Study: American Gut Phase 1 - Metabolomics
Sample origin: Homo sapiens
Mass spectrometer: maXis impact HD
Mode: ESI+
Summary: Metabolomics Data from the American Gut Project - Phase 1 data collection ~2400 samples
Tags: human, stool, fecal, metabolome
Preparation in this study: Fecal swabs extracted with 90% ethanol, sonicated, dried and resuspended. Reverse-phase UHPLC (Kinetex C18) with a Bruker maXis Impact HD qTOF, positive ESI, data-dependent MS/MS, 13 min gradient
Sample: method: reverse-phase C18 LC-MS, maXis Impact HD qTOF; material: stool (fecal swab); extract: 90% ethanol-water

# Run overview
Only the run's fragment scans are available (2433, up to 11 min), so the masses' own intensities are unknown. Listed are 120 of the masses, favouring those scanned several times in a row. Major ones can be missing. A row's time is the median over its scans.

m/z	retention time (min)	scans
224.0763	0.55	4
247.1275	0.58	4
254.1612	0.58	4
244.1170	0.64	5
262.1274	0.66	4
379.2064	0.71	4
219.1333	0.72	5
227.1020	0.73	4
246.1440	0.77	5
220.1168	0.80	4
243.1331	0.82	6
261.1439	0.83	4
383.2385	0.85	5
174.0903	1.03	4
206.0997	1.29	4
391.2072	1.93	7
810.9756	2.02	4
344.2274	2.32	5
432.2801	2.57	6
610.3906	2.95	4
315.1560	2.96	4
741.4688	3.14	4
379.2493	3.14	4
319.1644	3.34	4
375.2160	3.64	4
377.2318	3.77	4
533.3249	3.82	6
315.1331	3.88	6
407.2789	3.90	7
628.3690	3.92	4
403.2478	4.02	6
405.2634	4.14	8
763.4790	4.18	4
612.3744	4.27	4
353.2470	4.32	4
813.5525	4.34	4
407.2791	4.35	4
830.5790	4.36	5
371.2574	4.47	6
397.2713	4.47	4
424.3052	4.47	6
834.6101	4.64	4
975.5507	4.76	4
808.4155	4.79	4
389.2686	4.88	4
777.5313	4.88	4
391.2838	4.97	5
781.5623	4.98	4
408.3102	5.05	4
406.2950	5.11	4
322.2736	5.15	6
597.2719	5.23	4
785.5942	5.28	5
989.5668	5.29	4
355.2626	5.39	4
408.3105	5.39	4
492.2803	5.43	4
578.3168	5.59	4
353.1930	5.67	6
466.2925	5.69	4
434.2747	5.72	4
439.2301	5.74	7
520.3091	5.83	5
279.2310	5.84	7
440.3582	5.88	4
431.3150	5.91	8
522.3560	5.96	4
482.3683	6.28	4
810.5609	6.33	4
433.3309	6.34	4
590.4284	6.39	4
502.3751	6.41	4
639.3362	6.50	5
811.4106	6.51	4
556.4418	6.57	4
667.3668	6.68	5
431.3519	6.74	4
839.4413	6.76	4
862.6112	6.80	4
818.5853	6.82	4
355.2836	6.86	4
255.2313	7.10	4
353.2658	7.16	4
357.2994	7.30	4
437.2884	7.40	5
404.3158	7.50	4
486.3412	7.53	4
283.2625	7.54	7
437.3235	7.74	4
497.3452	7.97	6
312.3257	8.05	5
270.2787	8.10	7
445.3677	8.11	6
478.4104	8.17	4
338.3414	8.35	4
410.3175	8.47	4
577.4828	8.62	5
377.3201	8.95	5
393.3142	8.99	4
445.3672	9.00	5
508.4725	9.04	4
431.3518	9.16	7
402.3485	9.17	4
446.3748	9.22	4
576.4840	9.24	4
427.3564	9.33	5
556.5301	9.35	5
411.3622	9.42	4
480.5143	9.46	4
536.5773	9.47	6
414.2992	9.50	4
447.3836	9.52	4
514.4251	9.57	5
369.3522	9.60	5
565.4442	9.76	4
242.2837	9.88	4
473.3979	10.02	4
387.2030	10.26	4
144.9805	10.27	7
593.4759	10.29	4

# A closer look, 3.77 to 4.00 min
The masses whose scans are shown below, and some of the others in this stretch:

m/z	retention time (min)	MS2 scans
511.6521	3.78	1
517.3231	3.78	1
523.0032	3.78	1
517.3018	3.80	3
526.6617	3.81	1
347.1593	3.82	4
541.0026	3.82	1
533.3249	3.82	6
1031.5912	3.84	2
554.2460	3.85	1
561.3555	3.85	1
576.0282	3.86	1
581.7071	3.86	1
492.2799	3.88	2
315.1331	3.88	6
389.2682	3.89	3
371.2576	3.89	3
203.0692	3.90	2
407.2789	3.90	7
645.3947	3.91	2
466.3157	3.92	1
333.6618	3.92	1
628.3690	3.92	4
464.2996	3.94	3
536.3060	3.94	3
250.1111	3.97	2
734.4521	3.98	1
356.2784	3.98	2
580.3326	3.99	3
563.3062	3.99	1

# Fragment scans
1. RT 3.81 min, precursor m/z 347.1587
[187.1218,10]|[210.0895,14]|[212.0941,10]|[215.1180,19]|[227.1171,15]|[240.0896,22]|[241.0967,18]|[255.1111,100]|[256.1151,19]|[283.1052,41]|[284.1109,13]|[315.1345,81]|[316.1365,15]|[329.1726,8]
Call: C18H23N2O5+; most likely C18H22N2O5 as [M+H]+. No structure assigned. Confidence 0.94.
Peak formulas, by exact mass:
- 283.1052 C16H15N2O3+
- 255.1111 C15H15N2O2+ (loss of C3H8O3)
- 241.0967 C14H13N2O2+
- 227.1171 C14H15N2O+
- 215.1180 C13H15N2O+
- 212.0941 C13H12N2O+•
- 210.0895 C14H12NO+
- 187.1218 C12H15N2+

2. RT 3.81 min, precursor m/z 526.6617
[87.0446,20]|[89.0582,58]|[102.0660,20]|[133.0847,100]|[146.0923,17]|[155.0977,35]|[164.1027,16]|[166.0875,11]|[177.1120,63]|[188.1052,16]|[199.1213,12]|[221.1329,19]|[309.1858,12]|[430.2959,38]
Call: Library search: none. No confident formula. Low-mass fragments fit 89.0582 C4H9O2+, 87.0446 C4H7O2+. Possible markers: 89.0582 (polyethylene glycol unit).

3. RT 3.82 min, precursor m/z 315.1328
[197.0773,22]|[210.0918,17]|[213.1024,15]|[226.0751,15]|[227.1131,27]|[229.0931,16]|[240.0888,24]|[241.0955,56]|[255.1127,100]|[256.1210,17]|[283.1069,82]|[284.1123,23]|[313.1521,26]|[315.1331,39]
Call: Likely DMCM, CCc1c(C(=O)OC)ncc2[nH]c3cc(OC)c(OC)cc3c12 (C17H18N2O4, [M+H]+). Confidence 0.78.
Chance of each structure for C17H18N2O4 [M+H]+:
- 78% DMCM, CCc1c(C(=O)OC)ncc2[nH]c3cc(OC)c(OC)cc3c12
- 5% COC(=O)C=C1c2[nH]c3cc(OC)ccc3c2CCN1C(C)=O
- 4% COC(=O)C12CCC(=O)N1CCc1c2[nH]c2cc(OC)ccc12
- 13% none of these
Peak formulas, by exact mass:
- 315.1331 C17H19N2O4+ precursor
- 283.1069 C16H15N2O3+ (loss of CH4O)
- 255.1127 C15H15N2O2+ (piece *c1ncc2[nH]c3cc(OC)c(OC)cc3c2c1CC)
- 241.0955 C14H13N2O2+ (loss of C3H6O2)
- 240.0888 C14H12N2O2+•

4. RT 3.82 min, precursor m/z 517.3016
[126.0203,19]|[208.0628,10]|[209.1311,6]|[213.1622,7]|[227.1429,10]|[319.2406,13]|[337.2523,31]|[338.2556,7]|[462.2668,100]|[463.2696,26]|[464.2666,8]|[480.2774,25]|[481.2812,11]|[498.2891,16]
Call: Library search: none. Formula candidates: C25H46N2O7P+ 0.24; C32H41N2O4+ 0.14.

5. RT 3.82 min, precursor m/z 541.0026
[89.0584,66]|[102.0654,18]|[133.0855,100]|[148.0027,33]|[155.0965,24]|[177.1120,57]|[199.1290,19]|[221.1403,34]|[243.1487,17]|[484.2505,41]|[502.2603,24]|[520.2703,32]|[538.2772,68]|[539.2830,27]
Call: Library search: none. No confident formula. Low-mass fragments fit 133.0855 C6H13O3+, 89.0584 C4H9O2+. Possible markers: 133.0855 (polyethylene glycol unit), 89.0584 (polyethylene glycol unit).

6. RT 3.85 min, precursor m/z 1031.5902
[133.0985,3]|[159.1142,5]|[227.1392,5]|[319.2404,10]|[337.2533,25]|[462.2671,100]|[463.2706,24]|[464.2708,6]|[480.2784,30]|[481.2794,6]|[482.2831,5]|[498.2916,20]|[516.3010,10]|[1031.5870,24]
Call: Composition C52H91N2O14S2+; not identified further. Confidence 1.00. Likely class: Steroids and steroid derivatives.
Peak formulas, by exact mass:
- 1031.5870 C52H91N2O14S2+ precursor
- 337.2533 C21H37OS+

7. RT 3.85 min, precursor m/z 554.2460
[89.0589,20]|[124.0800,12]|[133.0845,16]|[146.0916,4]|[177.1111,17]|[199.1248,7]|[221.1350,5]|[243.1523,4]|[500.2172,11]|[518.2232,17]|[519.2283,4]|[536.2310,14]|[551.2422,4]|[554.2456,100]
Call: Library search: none. No confident formula. Precursor loses H2O to 536.2310, 2 H2O to 518.2232. Low-mass fragments fit 89.0589 C4H9O2+. Possible markers: 89.0589 (polyethylene glycol unit).

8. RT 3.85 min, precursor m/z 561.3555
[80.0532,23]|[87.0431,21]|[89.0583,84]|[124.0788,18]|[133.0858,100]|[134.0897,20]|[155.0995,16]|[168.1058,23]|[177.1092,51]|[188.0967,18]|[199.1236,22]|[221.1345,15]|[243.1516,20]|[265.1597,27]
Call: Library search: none. No confident formula. Low-mass fragments fit 133.0858 C6H13O3+, 89.0583 C4H9O2+, 87.0431 C4H7O2+. Possible markers: 133.0858 (polyethylene glycol unit), 89.0583 (polyethylene glycol unit).

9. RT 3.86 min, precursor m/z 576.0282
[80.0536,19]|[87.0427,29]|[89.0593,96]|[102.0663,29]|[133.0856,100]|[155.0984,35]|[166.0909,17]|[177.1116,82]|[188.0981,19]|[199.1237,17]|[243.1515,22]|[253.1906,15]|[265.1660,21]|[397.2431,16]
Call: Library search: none. No confident formula. Low-mass fragments fit 133.0856 C6H13O3+, 89.0593 C4H9O2+, 87.0427 C4H7O2+. Possible markers: 133.0856 (polyethylene glycol unit), 89.0593 (polyethylene glycol unit).

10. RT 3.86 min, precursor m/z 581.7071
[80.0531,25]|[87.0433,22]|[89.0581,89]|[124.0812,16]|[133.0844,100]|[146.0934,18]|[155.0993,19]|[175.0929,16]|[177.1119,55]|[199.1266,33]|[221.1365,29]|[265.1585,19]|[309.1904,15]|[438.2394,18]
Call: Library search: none. No confident formula. Low-mass fragments fit 89.0581 C4H9O2+, 87.0433 C4H7O2+. Possible markers: 89.0581 (polyethylene glycol unit).

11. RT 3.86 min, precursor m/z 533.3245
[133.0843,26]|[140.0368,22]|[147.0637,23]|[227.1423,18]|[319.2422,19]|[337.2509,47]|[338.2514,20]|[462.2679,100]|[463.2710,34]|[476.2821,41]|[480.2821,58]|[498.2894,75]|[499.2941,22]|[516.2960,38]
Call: Composition C26H49N2O7S+; not identified further. Confidence 1.00. Likely class: Steroids and steroid derivatives.
Peak formulas, by exact mass:
- 516.2960 C26H46NO7S+ (loss of NH3)
- 227.1423 C16H19O+
- 147.0637 C6H11O4+
- 140.0368 C3H10NO3S+

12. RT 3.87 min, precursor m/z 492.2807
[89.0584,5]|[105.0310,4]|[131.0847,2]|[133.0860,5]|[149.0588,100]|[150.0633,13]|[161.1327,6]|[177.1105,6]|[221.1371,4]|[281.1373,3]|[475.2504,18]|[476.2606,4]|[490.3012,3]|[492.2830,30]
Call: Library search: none. No confident formula. Precursor loses NH3 to 475.2504.

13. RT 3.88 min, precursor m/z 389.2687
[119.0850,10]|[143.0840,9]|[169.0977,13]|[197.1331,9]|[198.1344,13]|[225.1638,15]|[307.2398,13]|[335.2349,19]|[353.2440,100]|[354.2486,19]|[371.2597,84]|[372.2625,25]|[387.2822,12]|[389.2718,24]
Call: Composition C24H37O4+; not identified further.

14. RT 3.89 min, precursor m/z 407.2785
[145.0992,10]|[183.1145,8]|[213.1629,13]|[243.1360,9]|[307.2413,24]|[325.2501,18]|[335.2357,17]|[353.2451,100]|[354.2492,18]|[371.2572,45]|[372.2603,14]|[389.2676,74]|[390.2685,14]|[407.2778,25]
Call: Tentatively 3-alpha-7-beta-12-keto, CC(CCC(=O)O)C1CCC2C3C(O)CC4CC(O)CCC4(C)C3CC(=O)C12C (C24H38O5, [M+H]+). Confidence 0.56. Likely class: Steroids and steroid derivatives.
Chance of each structure for C24H38O5 [M+H]+:
- 56% 3-alpha-7-beta-12-keto, CC(CCC(=O)O)C1CCC2C3C(O)CC4CC(O)CCC4(C)C3CC(=O)C12C
- 5% 3alpha,12beta-Dihydroxy-11-oxo-5beta-cholan-24-oic Acid, CC(CCC(=O)O)C1CCC2C3CCC4CC(O)CCC4(C)C3C(=O)C(O)C12C
- 4% CC(CCC(=O)O)C1CC(=O)C2C3CCC4CC(O)CCC4(C)C3CC(O)C12C
- 35% none of these
Peak formulas, by exact mass:
- 407.2778 C24H39O5+ precursor
- 389.2676 C24H37O4+ (loss of H2O)
- 371.2572 C24H35O3+ (loss of 2 H2O)
- 353.2451 C24H33O2+ (loss of 3 H2O)
- 335.2357 C24H31O+
- 325.2501 C23H33O+
- 307.2413 C23H31+
- 213.1629 C16H21+
- 183.1145 C14H15+
- 145.0992 C11H13+

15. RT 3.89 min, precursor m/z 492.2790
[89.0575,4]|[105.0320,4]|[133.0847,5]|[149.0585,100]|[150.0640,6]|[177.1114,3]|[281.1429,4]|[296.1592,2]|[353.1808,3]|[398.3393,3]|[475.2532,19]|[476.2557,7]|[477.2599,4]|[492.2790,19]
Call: Best ion formula, uncertain: C21H43NNaO10+. Another ion of the same compound would help confirm this. Confidence 0.70.
Peak formulas, by exact mass:
- 492.2790 C21H43NNaO10+ precursor
- 149.0585 C9H9O2+
- 133.0847 C6H13O3+
- 105.0320 C7H5O+

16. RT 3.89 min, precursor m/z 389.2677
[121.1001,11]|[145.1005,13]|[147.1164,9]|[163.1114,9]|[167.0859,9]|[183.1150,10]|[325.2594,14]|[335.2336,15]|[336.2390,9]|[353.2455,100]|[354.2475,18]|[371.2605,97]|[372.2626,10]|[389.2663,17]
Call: Appears at about the same time as scan 14, and together they fit one molecule, C24H38O5, as [M+H]+ there and [M+H-H2O]+ here. The ion is then C24H37O4+.

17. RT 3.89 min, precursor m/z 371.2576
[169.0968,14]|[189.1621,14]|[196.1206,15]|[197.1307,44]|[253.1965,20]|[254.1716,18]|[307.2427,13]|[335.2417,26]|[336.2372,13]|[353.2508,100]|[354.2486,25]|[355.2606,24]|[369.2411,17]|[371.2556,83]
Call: Comes out with scan 14, and together they fit one molecule, C24H38O5, as [M+H]+ there and [M+H-2H2O]+ here. So this ion is probably C24H35O3+.

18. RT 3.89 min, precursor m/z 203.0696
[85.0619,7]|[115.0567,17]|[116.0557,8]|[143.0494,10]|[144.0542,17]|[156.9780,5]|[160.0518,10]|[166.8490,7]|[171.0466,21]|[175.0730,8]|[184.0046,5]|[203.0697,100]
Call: C12H11O3+; most likely C12H10O3 as [M+H]+. No structure assigned.

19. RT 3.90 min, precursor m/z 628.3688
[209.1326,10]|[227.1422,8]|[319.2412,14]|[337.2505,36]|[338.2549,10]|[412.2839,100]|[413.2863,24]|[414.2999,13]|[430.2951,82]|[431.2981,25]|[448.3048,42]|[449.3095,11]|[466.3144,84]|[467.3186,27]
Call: C32H54NO11+; most likely C32H53NO11 as [M+H]+. No structure assigned. Confidence 0.98. Likely class: Steroids and steroid derivatives.
Chance of each structure for C32H53NO11 [M+H]+:
- 8% CC(CCC(=O)NCC(=O)O)C1CCC2C3C(O)CC4CC(OC5OC(CO)C(O)C(O)C5O)CCC4(C)C3CC(O)C12C (in silico)
- 5% CC(CCC(=O)NCC(=O)O)C1CCC2C3C(O)CC4CC(O)CCC4(C)C3CC(OC3OC(CO)C(O)C(O)C3O)C12C (in silico)
- 3% CC(CCC(=O)NCC(=O)O)C1CCC2C3C(OC4OC(CO)C(O)C(O)C4O)CC4CC(O)CCC4(C)C3CC(O)C12C (in silico)
- 84% none of these
Peak formulas, by exact mass:
- 466.3144 C26H44NO6+
- 448.3048 C26H42NO5+
- 430.2951 C26H40NO4+
- 414.2999 C26H40NO3+
- 337.2505 C24H33O+
- 319.2412 C24H31+
- 227.1422 C16H19O+

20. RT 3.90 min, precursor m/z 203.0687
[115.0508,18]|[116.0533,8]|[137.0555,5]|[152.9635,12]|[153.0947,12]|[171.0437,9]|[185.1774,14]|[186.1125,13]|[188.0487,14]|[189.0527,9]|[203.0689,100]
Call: Composition C12H11O3+; not identified further. This scan alone may not settle the call.

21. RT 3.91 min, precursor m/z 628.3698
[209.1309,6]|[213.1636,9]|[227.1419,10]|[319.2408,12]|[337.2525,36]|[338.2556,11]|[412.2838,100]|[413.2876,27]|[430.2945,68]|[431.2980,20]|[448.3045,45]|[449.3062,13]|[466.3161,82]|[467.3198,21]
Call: C32H54NO11+; most likely C32H53NO11 as [M+H]+. No structure assigned. Confidence 0.99. Likely class: Steroids and steroid derivatives.
Chance of each structure for C32H53NO11 [M+H]+:
- 8% CC(CCC(=O)NCC(=O)O)C1CCC2C3C(O)CC4CC(OC5OC(CO)C(O)C(O)C5O)CCC4(C)C3CC(O)C12C (in silico)
- 5% CC(CCC(=O)NCC(=O)O)C1CCC2C3C(O)CC4CC(O)CCC4(C)C3CC(OC3OC(CO)C(O)C(O)C3O)C12C (in silico)
- 3% CC(CCC(=O)NCC(=O)O)C1CCC2C3C(OC4OC(CO)C(O)C(O)C4O)CC4CC(O)CCC4(C)C3CC(O)C12C (in silico)
- 84% none of these
Peak formulas, by exact mass:
- 466.3161 C26H44NO6+
- 448.3045 C26H42NO5+
- 430.2945 C26H40NO4+
- 337.2525 C24H33O+
- 319.2408 C24H31+
- 227.1419 C16H19O+
- 213.1636 C16H21+
- 209.1309 C16H17+

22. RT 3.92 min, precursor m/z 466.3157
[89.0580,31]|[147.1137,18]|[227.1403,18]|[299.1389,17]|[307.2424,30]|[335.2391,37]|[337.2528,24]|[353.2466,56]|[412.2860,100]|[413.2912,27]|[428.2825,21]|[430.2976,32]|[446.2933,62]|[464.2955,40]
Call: Composition C26H44NO6+; not identified further.

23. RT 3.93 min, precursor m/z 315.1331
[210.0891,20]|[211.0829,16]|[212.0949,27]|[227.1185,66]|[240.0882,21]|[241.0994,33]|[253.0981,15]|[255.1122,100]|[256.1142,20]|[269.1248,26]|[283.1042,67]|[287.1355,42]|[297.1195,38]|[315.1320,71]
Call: C17H19N2O4+; most likely C17H18N2O4 as [M+H]+. No structure assigned. Confidence 0.84.
Chance of each structure for C17H18N2O4 [M+H]+:
- 5% C=CC1=C(C)C(=O)NC1=Cc1[nH]c(C=O)c(CCC(=O)O)c1C
- 3% DMCM, CCc1c(C(=O)OC)ncc2[nH]c3cc(OC)c(OC)cc3c12
- 3% C=CC1=C(C)C(=Cc2[nH]c(C=O)c(CCC(=O)O)c2C)NC1=O
- 89% none of these
Peak formulas, by exact mass:
- 315.1320 C17H19N2O4+ precursor
- 297.1195 C17H17N2O3+ (loss of H2O)
- 287.1355 C16H19N2O3+ (loss of CO)
- 283.1042 C16H15N2O3+ (loss of CH4O)
- 269.1248 C16H17N2O2+ (loss of CH2O2)
- 255.1122 C15H15N2O2+ (loss of C2H4O2)
- 240.0882 C14H12N2O2+•
- 211.0829 C10H13NO4+•
- 210.0891 C14H12NO+

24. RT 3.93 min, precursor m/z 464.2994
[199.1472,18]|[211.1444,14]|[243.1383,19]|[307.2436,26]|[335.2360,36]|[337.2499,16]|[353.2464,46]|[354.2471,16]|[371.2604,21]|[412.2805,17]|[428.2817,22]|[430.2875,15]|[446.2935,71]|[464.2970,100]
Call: C26H42NO6+; most likely C26H41NO6 as [M+H]+. No structure assigned.

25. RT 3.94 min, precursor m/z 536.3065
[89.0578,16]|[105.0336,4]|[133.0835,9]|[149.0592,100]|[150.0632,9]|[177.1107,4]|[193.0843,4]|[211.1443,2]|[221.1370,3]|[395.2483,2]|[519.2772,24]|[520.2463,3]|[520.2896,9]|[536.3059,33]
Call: Tentatively O=C(OCCOCCOCCOCCOCCOCCOCCOCCOCCO)c1ccccc1 (C25H42O11, [M+NH4]+). Confidence 0.63.
Chance of each structure for C25H42O11 [M+NH4]+:
- 63% O=C(OCCOCCOCCOCCOCCOCCOCCOCCOCCO)c1ccccc1
- 37% none of these
Peak formulas, by exact mass:
- 536.3059 C25H46NO11+ precursor
- 519.2772 C25H43O11+ (loss of NH3)
- 177.1107 C8H17O4+
- 149.0592 C9H9O2+

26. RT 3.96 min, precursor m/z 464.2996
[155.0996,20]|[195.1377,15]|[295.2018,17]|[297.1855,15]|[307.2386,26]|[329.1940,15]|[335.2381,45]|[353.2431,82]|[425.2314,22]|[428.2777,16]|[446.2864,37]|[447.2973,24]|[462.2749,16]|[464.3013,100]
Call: Composition C26H42NO6+; not identified further.

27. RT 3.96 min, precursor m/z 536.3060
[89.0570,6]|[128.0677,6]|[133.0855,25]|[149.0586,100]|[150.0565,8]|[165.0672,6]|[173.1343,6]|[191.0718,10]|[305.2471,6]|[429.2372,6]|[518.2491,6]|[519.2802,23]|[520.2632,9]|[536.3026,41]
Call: Tentatively O=C(OCCOCCOCCOCCOCCOCCOCCOCCOCCO)c1ccccc1 (C25H42O11, [M+NH4]+). This scan alone may not settle the call. Confidence 0.62.
Chance of each structure for C25H42O11 [M+NH4]+:
- 62% O=C(OCCOCCOCCOCCOCCOCCOCCOCCOCCO)c1ccccc1
- 38% none of these
Peak formulas, by exact mass:
- 536.3026 C25H46NO11+ precursor
- 519.2802 C25H43O11+ (loss of NH3)
- 305.2471 C20H33O2+
- 191.0718 C14H9N+•
- 149.0586 C9H9O2+
- 133.0855 C6H13O3+

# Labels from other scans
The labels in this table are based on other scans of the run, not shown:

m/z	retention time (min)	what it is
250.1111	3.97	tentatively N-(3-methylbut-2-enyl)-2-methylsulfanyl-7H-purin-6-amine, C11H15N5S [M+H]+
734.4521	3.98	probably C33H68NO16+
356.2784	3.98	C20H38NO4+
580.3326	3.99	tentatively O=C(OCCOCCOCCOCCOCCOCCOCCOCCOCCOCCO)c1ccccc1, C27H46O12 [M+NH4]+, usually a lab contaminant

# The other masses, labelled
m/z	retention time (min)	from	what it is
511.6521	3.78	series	likely a PEG-type polymer or detergent, in a series with steps of C2H4O
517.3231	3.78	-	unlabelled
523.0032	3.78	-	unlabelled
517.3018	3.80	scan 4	unlabelled
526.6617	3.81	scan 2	unlabelled
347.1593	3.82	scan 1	probably C18H22N2O5 [M+H]+
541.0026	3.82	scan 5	unlabelled
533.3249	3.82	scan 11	C26H49N2O7S+
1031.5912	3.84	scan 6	C52H91N2O14S2+
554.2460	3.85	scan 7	unlabelled
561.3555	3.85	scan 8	unlabelled
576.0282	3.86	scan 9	unlabelled
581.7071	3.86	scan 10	unlabelled
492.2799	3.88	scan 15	tentatively C21H43NNaO10+
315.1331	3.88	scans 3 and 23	likely DMCM, C17H18N2O4 [M+H]+
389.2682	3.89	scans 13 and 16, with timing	probably [M+H-H2O]+ of the molecule that gives 407.2789 (tentatively 3-alpha-7-beta-12-keto)
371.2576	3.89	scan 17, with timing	probably [M+H-2H2O]+ of the molecule that gives 407.2789 (tentatively 3-alpha-7-beta-12-keto)
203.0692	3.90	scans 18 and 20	probably C12H10O3 [M+H]+
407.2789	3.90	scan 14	tentatively 3-alpha-7-beta-12-keto, C24H38O5 [M+H]+
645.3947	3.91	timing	probably [M+NH4]+ of the molecule that gives 628.3690 (C32H53NO11)
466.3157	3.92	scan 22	probably C26H44NO6+
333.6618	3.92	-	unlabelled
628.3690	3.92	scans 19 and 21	probably C32H53NO11 [M+H]+
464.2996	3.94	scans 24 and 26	probably C26H41NO6 [M+H]+
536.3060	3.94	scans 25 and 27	tentatively O=C(OCCOCCOCCOCCOCCOCCOCCOCCOCCO)c1ccccc1, C25H42O11 [M+NH4]+, usually a lab contaminant
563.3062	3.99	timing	probably [M+H]+ of the molecule that gives 580.3326 (tentatively O=C(OCCOCCOCCOCCOCCOCCOCCOCCOCCOCCO)c1ccccc1), usually a lab contaminant

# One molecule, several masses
- At 3.90 min, 3 masses probably come from one molecule, tentatively 3-alpha-7-beta-12-keto (C24H38O5): 407.2789 [M+H]+, 389.2682 [M+H-H2O]+ and 371.2576 [M+H-2H2O]+.
- At 3.92 min, 2 masses probably come from one molecule, C32H53NO11: 628.3690 [M+H]+ and 645.3947 [M+NH4]+.
- At 3.99 min, 2 masses probably come from one molecule, tentatively O=C(OCCOCCOCCOCCOCCOCCOCCOCCOCCOCCO)c1ccccc1 (C27H46O12), usually a lab contaminant: 580.3326 [M+NH4]+ and 563.3062 [M+H]+.